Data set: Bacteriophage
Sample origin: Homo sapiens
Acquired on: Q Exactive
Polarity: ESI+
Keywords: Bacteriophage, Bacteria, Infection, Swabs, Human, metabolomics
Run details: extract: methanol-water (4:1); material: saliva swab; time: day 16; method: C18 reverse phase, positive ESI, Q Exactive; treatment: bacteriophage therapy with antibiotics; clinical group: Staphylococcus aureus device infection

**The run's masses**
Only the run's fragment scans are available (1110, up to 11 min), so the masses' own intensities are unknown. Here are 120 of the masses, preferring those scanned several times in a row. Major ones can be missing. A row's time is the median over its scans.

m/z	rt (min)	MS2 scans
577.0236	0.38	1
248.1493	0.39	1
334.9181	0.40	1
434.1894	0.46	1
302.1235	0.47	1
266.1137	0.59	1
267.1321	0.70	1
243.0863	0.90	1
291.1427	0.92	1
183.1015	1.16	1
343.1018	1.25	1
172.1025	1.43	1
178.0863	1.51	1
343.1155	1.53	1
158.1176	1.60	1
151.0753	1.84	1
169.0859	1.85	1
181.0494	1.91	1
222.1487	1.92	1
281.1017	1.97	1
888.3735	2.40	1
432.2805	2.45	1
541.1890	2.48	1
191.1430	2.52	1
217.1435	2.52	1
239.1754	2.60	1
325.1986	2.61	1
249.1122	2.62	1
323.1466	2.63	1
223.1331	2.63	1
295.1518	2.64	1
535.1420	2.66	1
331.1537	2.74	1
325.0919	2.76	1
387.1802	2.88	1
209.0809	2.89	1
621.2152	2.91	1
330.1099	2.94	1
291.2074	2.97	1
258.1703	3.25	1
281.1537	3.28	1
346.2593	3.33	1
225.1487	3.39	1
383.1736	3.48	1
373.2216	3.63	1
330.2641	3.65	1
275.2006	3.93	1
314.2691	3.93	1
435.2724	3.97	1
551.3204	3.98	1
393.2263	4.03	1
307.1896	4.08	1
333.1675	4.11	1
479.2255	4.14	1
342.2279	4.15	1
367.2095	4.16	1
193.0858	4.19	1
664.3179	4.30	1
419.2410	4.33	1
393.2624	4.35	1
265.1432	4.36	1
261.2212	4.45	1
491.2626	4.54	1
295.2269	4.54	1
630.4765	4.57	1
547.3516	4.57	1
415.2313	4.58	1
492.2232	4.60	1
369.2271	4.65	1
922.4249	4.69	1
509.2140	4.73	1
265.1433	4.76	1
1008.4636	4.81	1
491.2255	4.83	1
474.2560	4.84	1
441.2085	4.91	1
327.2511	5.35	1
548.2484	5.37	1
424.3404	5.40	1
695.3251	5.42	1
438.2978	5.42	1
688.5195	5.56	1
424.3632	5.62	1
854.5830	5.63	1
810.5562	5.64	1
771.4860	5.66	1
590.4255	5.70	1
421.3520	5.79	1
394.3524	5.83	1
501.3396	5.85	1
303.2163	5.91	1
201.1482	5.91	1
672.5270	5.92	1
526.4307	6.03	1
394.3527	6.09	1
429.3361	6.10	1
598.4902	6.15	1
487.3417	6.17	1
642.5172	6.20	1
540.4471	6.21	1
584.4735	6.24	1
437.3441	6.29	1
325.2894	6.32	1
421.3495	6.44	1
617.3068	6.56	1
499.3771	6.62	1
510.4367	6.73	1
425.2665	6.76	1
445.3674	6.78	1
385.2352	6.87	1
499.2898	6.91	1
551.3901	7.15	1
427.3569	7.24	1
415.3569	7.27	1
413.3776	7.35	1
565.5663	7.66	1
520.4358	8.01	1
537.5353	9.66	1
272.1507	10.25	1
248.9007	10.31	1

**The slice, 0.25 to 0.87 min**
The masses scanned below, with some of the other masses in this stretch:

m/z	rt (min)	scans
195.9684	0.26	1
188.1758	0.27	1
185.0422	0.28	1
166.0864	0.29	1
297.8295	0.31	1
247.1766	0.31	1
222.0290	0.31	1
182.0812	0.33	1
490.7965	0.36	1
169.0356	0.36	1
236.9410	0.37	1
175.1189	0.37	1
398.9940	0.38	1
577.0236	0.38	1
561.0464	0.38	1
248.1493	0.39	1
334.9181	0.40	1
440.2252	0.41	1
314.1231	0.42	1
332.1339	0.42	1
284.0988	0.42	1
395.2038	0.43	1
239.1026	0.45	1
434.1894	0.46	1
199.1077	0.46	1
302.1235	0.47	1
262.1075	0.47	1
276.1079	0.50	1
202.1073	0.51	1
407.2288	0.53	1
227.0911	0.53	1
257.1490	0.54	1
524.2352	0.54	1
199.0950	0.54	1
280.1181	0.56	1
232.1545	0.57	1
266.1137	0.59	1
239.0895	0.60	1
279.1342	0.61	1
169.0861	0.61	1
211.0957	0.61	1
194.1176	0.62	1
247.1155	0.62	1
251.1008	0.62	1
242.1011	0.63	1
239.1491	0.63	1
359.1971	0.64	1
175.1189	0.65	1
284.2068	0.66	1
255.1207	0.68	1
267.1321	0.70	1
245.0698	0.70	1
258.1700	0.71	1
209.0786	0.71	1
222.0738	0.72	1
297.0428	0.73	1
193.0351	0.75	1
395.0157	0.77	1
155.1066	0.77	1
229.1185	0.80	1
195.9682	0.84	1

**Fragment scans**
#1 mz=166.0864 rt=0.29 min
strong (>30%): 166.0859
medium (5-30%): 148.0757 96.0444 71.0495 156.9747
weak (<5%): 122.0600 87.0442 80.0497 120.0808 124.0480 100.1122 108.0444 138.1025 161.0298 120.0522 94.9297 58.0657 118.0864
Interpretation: The ion is C9H12NO2+. (p = 1.00).
Fragment ions: 58.0657 C3H8N+; 71.0495 C4H7O+; 80.0497 C5H6N+; 87.0442 C4H7O2+; 96.0444 C5H6NO+; 108.0444 C6H6NO+; 120.0808 C8H10N+; 122.0600 C7H8NO+; 148.0757 C9H10NO+; 166.0859 C9H12NO2+ precursor

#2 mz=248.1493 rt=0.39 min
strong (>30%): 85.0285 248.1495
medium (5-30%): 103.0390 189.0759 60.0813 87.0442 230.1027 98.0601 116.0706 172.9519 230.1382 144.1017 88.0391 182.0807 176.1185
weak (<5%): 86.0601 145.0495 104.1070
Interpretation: Fragments are those of a acylcarnitine. Mass fits CAR 4:0;O, C11H21NO5, as [M+H]+.
Fragment ions: 60.0813 C3H10N+; 85.0285 C4H5O2+; 86.0601 C4H8NO+; 87.0442 C4H7O2+; 88.0391 C3H6NO2+; 98.0601 C5H8NO+; 103.0390 C4H7O3+; 116.0706 C5H10NO2+; 144.1017 C7H14NO2+; 145.0495 C6H9O4+; 182.0807 C9H12NO3+; 189.0759 C8H13O5+; 230.1382 C11H20NO4+; 248.1495 C11H22NO5+ precursor

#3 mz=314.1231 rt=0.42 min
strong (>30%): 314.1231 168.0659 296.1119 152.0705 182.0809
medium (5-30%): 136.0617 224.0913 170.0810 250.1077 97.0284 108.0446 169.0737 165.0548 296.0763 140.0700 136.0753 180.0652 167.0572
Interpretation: The ion is C14H20NO7+. Another ion of the same compound would help confirm this. (p = 0.97).
Fragment ions: 97.0284 C5H5O2+; 108.0446 C6H6NO+; 136.0753 C8H10NO+; 140.0700 C7H10NO2+; 152.0705 C8H10NO2+; 165.0548 C9H9O3+; 167.0572 C8H9NO3+•; 168.0659 C8H10NO3+; 169.0737 C8H11NO3+•; 170.0810 C8H12NO3+; 180.0652 C9H10NO3+; 182.0809 C9H12NO3+; 224.0913 C11H14NO4+; 250.1077 C13H16NO4+; 296.1119 C14H18NO6+; 314.1231 C14H20NO7+ precursor

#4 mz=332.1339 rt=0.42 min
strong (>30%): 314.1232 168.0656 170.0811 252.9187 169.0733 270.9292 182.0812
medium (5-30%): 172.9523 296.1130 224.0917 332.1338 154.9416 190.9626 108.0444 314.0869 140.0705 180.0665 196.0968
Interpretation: C14H22NO8+; most likely C14H21NO8 as [M+H]+. No structure assigned. (p = 0.96).
Fragment ions: 108.0444 C6H6NO+; 140.0705 C7H10NO2+; 168.0656 C8H10NO3+; 169.0733 C8H11NO3+•; 170.0811 C8H12NO3+; 180.0665 C9H10NO3+; 182.0812 C9H12NO3+; 196.0968 C10H14NO3+; 224.0917 C11H14NO4+; 296.1130 C14H18NO6+; 314.1232 C14H20NO7+; 332.1338 C14H22NO8+ precursor

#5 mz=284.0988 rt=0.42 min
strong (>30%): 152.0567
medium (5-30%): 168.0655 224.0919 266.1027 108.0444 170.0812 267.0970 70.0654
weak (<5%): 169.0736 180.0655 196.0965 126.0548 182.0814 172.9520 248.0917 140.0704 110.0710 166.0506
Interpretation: Ion formula probably C10H14N5O5+. (p = 0.53).
Structure candidates for C10H13N5O5 [M+H]+, most likely first: Crotonoside, Nc1nc(O)nc2c1ncn2C1OC(CO)C(O)C1O (0.14); Nc1c2ncn(C3OC(CO)C(O)C3O)c2nc[n+]1[O-] (0.06); Guanosine, Nc1nc2c(ncn2C2OC(CO)C(O)C2O)c(=O)[nH]1 (0.06); other (0.74)
Fragment ions: 70.0654 C4H8N+; 108.0444 C6H6NO+; 126.0548 C6H8NO2+; 152.0567 C5H6N5O+; 168.0655 C8H10NO3+; 170.0812 C8H12NO3+

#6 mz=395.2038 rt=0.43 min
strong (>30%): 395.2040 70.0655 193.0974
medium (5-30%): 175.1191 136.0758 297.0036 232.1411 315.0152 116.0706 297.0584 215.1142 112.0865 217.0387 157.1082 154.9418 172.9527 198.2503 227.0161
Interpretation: C17H27N6O5+; most likely C17H26N6O5 as [M+H]+. No structure assigned. (p = 0.97). Class: Polypeptides.
Fragment ions: 70.0655 C4H8N+; 112.0865 C5H10N3+; 116.0706 C5H10NO2+; 136.0758 C8H10NO+; 157.1082 C6H13N4O+; 175.1191 C6H15N4O2+; 193.0974 C10H13N2O2+; 215.1142 C8H15N4O3+; 232.1411 C8H18N5O3+; 395.2040 C17H27N6O5+ precursor

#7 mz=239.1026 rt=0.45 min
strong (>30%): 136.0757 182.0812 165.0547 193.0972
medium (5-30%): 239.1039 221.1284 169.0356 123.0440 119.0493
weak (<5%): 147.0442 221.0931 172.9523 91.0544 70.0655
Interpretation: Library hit: Gly-Tyr; C11H14N2O4; [M+H]+; O=C(O)C(Cc1ccc(O)cc1)N=C(O)CN.
Fragment ions: 91.0544 C7H7+ benzyl/tropylium; 119.0493 C8H7O+; 123.0440 C7H7O2+; 136.0757 C8H10NO+ tyrosine immonium; 147.0442 C9H7O2+; 165.0547 C9H9O3+ (*C(Cc1ccc(O)cc1)C(=O)O); 182.0812 C9H12NO3+; 193.0972 C10H13N2O2+; 239.1039 C11H15N2O4+ precursor

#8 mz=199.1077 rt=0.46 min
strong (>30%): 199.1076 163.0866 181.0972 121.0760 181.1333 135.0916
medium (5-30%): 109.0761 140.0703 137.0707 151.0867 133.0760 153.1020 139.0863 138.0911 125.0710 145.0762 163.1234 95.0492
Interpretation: C9H15N2O3+; most likely C9H14N2O3 as [M+H]+. No structure assigned. (p = 0.95).
Structure candidates for C9H14N2O3 [M+H]+, most likely first: 2-Methyl-3-(2',3',4'-trihydroxybutyl)pyrazine, Cc1nccnc1CC(O)C(O)CO (0.26); 4-(6-methylpyrazin-2-yl)butane-1,2,3-triol, Cc1cncc(CC(O)C(O)CO)n1 (0.22); other (0.52)
Fragment ions: 95.0492 C6H7O+; 109.0761 C6H9N2+; 121.0760 C7H9N2+; 125.0710 C6H9N2O+; 133.0760 C8H9N2+; 135.0916 C8H11N2+; 137.0707 C7H9N2O+; 138.0911 C8H12NO+; 139.0863 C7H11N2O+; 140.0703 C7H10NO2+; 145.0762 C9H9N2+; 151.0867 C8H11N2O+; 153.1020 C8H13N2O+; 163.0866 C9H11N2O+; 181.0972 C9H13N2O2+; 199.1076 C9H15N2O3+ precursor

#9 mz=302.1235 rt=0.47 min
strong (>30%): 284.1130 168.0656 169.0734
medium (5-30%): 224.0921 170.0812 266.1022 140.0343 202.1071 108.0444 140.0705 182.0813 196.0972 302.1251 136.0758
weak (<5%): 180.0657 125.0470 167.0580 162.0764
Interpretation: C13H20NO7+; most likely C13H19NO7 as [M+H]+. No structure assigned. (p = 0.90).
Fragment ions: 108.0444 C6H6NO+; 136.0758 C8H10NO+; 140.0343 C6H6NO3+; 140.0705 C7H10NO2+; 168.0656 C8H10NO3+; 169.0734 C8H11NO3+•; 170.0812 C8H12NO3+; 180.0657 C9H10NO3+; 182.0813 C9H12NO3+; 196.0972 C10H14NO3+; 202.1071 C9H16NO4+; 224.0921 C11H14NO4+; 266.1022 C13H16NO5+; 284.1130 C13H18NO6+; 302.1251 C13H20NO7+ precursor

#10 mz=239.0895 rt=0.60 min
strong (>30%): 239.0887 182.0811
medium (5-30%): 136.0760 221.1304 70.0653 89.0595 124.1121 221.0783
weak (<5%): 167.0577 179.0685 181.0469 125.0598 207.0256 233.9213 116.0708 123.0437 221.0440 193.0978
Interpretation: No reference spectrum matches. Formula: undetermined. Mass differences fit H2O to 221.0783, C2H4O2 to 179.0685. Low-mass fragments fit 136.0760 C8H10NO+, 125.0598 C7H9O2+, 116.0708 C5H10NO2+, 89.0595 C4H9O2+, 70.0653 C4H8N+. Possible markers: 136.0760 (tyrosine immonium), 89.0595 (polyethylene glycol unit), 70.0653 (proline immonium).

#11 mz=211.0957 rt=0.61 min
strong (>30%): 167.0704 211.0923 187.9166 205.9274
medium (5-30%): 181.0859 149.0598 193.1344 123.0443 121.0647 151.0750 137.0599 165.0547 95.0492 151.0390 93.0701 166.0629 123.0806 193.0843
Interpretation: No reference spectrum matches. Formula: undetermined. Mass differences fit CH2O to 181.0859. Low-mass fragments fit 123.0806 C8H11O+, 123.0443 C7H7O2+, 121.0647 C8H9O+, 95.0492 C6H7O+, 93.0701 C7H9+.

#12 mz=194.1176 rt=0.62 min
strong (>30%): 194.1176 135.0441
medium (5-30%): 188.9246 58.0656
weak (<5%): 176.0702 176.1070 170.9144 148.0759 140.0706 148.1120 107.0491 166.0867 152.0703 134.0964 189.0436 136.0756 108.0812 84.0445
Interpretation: [M]+ of C11H16NO2; a weak lead is (4-carboxyphenyl)methyl-trimethylazanium, C[N+](C)(C)Cc1ccc(C(=O)O)cc1 or something close to it. (p = 0.51).
Structure candidates for C11H16NO2 [M]+, most likely first: (4-carboxyphenyl)methyl-trimethylazanium, C[N+](C)(C)Cc1ccc(C(=O)O)cc1 (0.38); (3-carboxyphenyl)methyl-trimethylazanium, C[N+](C)(C)Cc1cccc(C(=O)O)c1 (0.03); other (0.59)
Fragment ions: 58.0656 C3H8N+; 135.0441 C8H7O2+; 140.0706 C7H10NO2+; 148.0759 C9H10NO+; 176.1070 C11H14NO+; 194.1176 C11H16NO2+ precursor

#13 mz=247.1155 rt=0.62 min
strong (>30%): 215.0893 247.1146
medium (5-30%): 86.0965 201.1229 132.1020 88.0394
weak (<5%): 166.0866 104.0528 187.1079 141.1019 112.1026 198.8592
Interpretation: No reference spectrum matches. Formula: undetermined. Mass differences fit CH4O to 215.0893. Low-mass fragments fit 88.0394 C3H6NO2+, 86.0965 C5H12N+.

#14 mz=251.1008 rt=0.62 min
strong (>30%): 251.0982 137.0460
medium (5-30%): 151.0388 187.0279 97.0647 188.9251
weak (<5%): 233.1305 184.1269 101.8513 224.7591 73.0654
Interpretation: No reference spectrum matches. Formula: undetermined. Low-mass fragments fit 97.0647 C6H9O+.

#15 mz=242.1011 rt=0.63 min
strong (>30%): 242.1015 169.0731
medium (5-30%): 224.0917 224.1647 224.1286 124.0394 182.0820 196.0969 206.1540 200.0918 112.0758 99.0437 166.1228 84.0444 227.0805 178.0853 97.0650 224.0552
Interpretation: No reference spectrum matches. Formula: undetermined. Mass differences fit H2O to 224.0917, C2H2O to 200.0918, CH2O2 to 196.0969, CH2O2 + H2O to 178.0853. Low-mass fragments fit 166.1228 C10H16NO+, 124.0394 C6H6NO2+, 112.0758 C6H10NO+, 99.0437 C5H7O2+, 97.0650 C6H9O+, 84.0444 C4H6NO+. Possible markers: 84.0444 (glutamate or glutamine fragment).

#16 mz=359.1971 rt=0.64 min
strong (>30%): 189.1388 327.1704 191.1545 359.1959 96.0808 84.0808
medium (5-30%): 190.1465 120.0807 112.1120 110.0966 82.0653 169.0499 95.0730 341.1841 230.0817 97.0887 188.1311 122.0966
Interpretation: C20H27N2O4+; most likely C20H26N2O4 as [M+H]+. No structure assigned. (p = 0.70).
Fragment ions: 82.0653 C5H8N+; 84.0808 C5H10N+; 96.0808 C6H10N+; 110.0966 C7H12N+; 112.1120 C7H14N+; 120.0807 C8H10N+; 122.0966 C8H12N+; 169.0499 C8H9O4+; 189.1388 C12H17N2+; 190.1465 C12H18N2+•; 191.1545 C12H19N2+; 230.0817 C13H12NO3+; 327.1704 C19H23N2O3+; 359.1959 C20H27N2O4+ precursor

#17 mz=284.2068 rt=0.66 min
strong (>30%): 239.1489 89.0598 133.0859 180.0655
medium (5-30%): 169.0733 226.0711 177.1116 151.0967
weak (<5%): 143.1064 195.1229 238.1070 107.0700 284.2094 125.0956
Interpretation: Tentatively 3,6,9,12,15-Pentaoxaheptadecan-1-ol, CCOCCOCCOCCOCCOCCO (C12H26O6, [M+NH4]+). (p = 0.52).
Structure candidates for C12H26O6 [M+NH4]+, most likely first: 3,6,9,12,15-Pentaoxaheptadecan-1-ol, CCOCCOCCOCCOCCOCCO (0.52); other (0.48)
Fragment ions: 89.0598 C4H9O2+; 133.0859 C6H13O3+; 151.0967 C6H15O4+; 239.1489 C10H23O6+; 284.2094 C12H30NO6+ precursor

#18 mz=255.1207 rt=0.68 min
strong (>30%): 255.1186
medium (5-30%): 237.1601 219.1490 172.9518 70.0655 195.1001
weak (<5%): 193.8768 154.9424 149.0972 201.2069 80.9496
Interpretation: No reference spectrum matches. Formula: undetermined. Mass differences fit C2H4O2 to 195.1001. Low-mass fragments fit 70.0655 C4H8N+. Possible markers: 70.0655 (proline immonium).

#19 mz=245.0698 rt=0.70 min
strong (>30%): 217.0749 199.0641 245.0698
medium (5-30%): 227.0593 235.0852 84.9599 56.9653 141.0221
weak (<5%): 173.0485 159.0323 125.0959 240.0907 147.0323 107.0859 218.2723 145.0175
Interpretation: Likely metal adduct ion. (p = 0.85)

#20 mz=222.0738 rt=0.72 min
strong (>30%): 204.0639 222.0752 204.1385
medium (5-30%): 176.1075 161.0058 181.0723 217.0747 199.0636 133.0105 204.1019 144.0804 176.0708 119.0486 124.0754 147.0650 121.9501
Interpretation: Ion formula probably C9H13NNaO4+. Another ion of the same compound would help confirm this.

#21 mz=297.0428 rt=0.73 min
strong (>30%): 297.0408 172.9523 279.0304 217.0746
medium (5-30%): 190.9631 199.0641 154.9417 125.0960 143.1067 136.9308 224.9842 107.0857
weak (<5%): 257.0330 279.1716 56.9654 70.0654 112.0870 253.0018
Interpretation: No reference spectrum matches. Formula: undetermined. Low-mass fragments fit 107.0857 C8H11+, 70.0654 C4H8N+.

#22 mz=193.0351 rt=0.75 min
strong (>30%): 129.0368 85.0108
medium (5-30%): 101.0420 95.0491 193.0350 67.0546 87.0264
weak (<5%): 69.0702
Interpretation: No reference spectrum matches. Tentative formulas, best first: C7H13O2S2+, score 0.84. Assuming C7H13O2S2+: fragments: 129.0368 C6H9OS+, 101.0420 C5H9S+, 95.0491 C6H7O+, 87.0264 C4H7S+, 85.0108 C4H5S+, 67.0546 C5H7+.

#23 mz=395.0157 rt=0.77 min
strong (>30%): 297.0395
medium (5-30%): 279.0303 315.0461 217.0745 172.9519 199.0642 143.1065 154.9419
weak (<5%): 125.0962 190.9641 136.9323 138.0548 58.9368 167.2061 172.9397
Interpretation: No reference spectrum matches. Formula: undetermined. Mass differences fit H3PO4 to 297.0395. Low-mass fragments fit 143.1065 C8H15O2+.

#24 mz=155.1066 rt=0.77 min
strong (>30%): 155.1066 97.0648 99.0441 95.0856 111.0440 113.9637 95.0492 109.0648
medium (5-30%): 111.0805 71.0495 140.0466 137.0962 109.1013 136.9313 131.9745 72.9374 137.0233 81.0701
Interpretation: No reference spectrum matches. Formula: undetermined. Mass differences fit H2O to 137.0962, C2H6O to 109.0648, C4H8 to 99.0441, C2H4O2 to 95.0856. Low-mass fragments fit 137.0962 C9H13O+, 111.0805 C7H11O+, 111.0440 C6H7O2+, 109.1013 C8H13+, 109.0648 C7H9O+, 99.0441 C5H7O2+, 97.0648 C6H9O+, 95.0856 C7H11+, 95.0492 C6H7O+, 81.0701 C6H9+, 71.0495 C4H7O+.

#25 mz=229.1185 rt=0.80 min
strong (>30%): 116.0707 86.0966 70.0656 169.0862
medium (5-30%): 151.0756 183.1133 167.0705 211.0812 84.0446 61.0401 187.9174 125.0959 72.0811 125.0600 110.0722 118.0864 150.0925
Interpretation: C10H17N2O4+; most likely C10H16N2O4 as [M+H]+. No structure assigned. A better scan would help confirm this. (p = 0.75).
Fragment ions: 70.0656 C4H8N+; 72.0811 C4H10N+; 84.0446 C4H6NO+; 86.0966 C5H12N+; 116.0707 C5H10NO2+; 118.0864 C5H12NO2+; 125.0600 C7H9O2+; 125.0959 C8H13O+; 151.0756 C9H11O2+; 167.0705 C9H11O3+; 169.0862 C9H13O3+; 183.1133 C9H15N2O2+

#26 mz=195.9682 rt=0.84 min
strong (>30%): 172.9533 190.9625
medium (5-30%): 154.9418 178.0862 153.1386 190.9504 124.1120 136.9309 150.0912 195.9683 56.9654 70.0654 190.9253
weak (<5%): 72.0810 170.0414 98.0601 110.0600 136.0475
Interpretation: Likely inorganic or metal-containing ion. A better scan would help confirm this. (p = 0.78)

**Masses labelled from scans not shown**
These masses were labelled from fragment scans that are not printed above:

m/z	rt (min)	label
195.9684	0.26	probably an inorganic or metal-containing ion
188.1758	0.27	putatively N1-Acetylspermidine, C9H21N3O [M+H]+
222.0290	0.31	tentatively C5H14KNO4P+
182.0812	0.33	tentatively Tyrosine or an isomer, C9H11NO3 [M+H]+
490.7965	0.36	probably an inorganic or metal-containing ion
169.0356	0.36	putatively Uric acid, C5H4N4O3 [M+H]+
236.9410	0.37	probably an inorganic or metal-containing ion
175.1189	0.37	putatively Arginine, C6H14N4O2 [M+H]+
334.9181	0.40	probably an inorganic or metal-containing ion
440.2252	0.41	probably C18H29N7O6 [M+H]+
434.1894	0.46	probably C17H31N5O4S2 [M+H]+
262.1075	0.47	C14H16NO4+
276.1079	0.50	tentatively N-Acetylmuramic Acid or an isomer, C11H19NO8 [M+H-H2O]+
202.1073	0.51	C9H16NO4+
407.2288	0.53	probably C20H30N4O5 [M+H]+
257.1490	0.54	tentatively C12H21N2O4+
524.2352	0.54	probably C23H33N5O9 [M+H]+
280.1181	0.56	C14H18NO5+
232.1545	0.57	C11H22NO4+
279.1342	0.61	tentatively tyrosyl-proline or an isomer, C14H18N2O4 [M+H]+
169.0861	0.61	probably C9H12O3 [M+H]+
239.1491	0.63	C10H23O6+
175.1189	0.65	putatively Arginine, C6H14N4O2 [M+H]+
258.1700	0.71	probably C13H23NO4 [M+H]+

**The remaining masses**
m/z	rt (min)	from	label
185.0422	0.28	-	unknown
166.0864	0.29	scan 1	C9H12NO2+
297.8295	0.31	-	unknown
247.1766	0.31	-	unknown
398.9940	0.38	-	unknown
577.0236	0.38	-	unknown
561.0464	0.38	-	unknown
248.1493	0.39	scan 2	CAR 4:0;O, C11H21NO5 [M+H]+
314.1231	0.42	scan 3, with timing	probably [M+H-H2O]+ of the molecule that gives 332.1339 (C14H21NO8)
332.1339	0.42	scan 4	probably C14H21NO8 [M+H]+
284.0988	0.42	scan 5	tentatively C10H14N5O5+
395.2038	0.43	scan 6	probably C17H26N6O5 [M+H]+
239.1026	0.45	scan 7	putatively Gly-Tyr, C11H14N2O4 [M+H]+
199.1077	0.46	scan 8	probably C9H14N2O3 [M+H]+
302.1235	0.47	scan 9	probably C13H19NO7 [M+H]+
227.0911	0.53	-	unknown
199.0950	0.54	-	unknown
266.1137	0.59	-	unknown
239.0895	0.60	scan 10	unknown
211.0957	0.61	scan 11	unknown
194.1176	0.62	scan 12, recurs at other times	tentatively (4-carboxyphenyl)methyl-trimethylazanium or an isomer, C11H16NO2 [M]+, usually a lab contaminant (perhaps background, or a peak's tail)
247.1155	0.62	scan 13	unknown
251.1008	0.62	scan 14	unknown
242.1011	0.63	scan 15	unknown
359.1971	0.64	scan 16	probably C20H26N2O4 [M+H]+
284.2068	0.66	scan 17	tentatively 3,6,9,12,15-Pentaoxaheptadecan-1-ol, C12H26O6 [M+NH4]+, usually a lab contaminant
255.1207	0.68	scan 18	unknown
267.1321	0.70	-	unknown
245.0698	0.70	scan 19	probably a metal adduct ion
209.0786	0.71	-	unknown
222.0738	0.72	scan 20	tentatively C9H13NNaO4+
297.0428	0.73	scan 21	unknown
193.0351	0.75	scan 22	unknown
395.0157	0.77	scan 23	unknown
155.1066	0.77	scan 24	unknown
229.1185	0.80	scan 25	probably C10H16N2O4 [M+H]+
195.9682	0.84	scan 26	probably an inorganic or metal-containing ion

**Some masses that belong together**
- At 0.42 min, 2 masses probably come from one molecule, C14H21NO8: 332.1339 [M+H]+ and 314.1231 [M+H-H2O]+.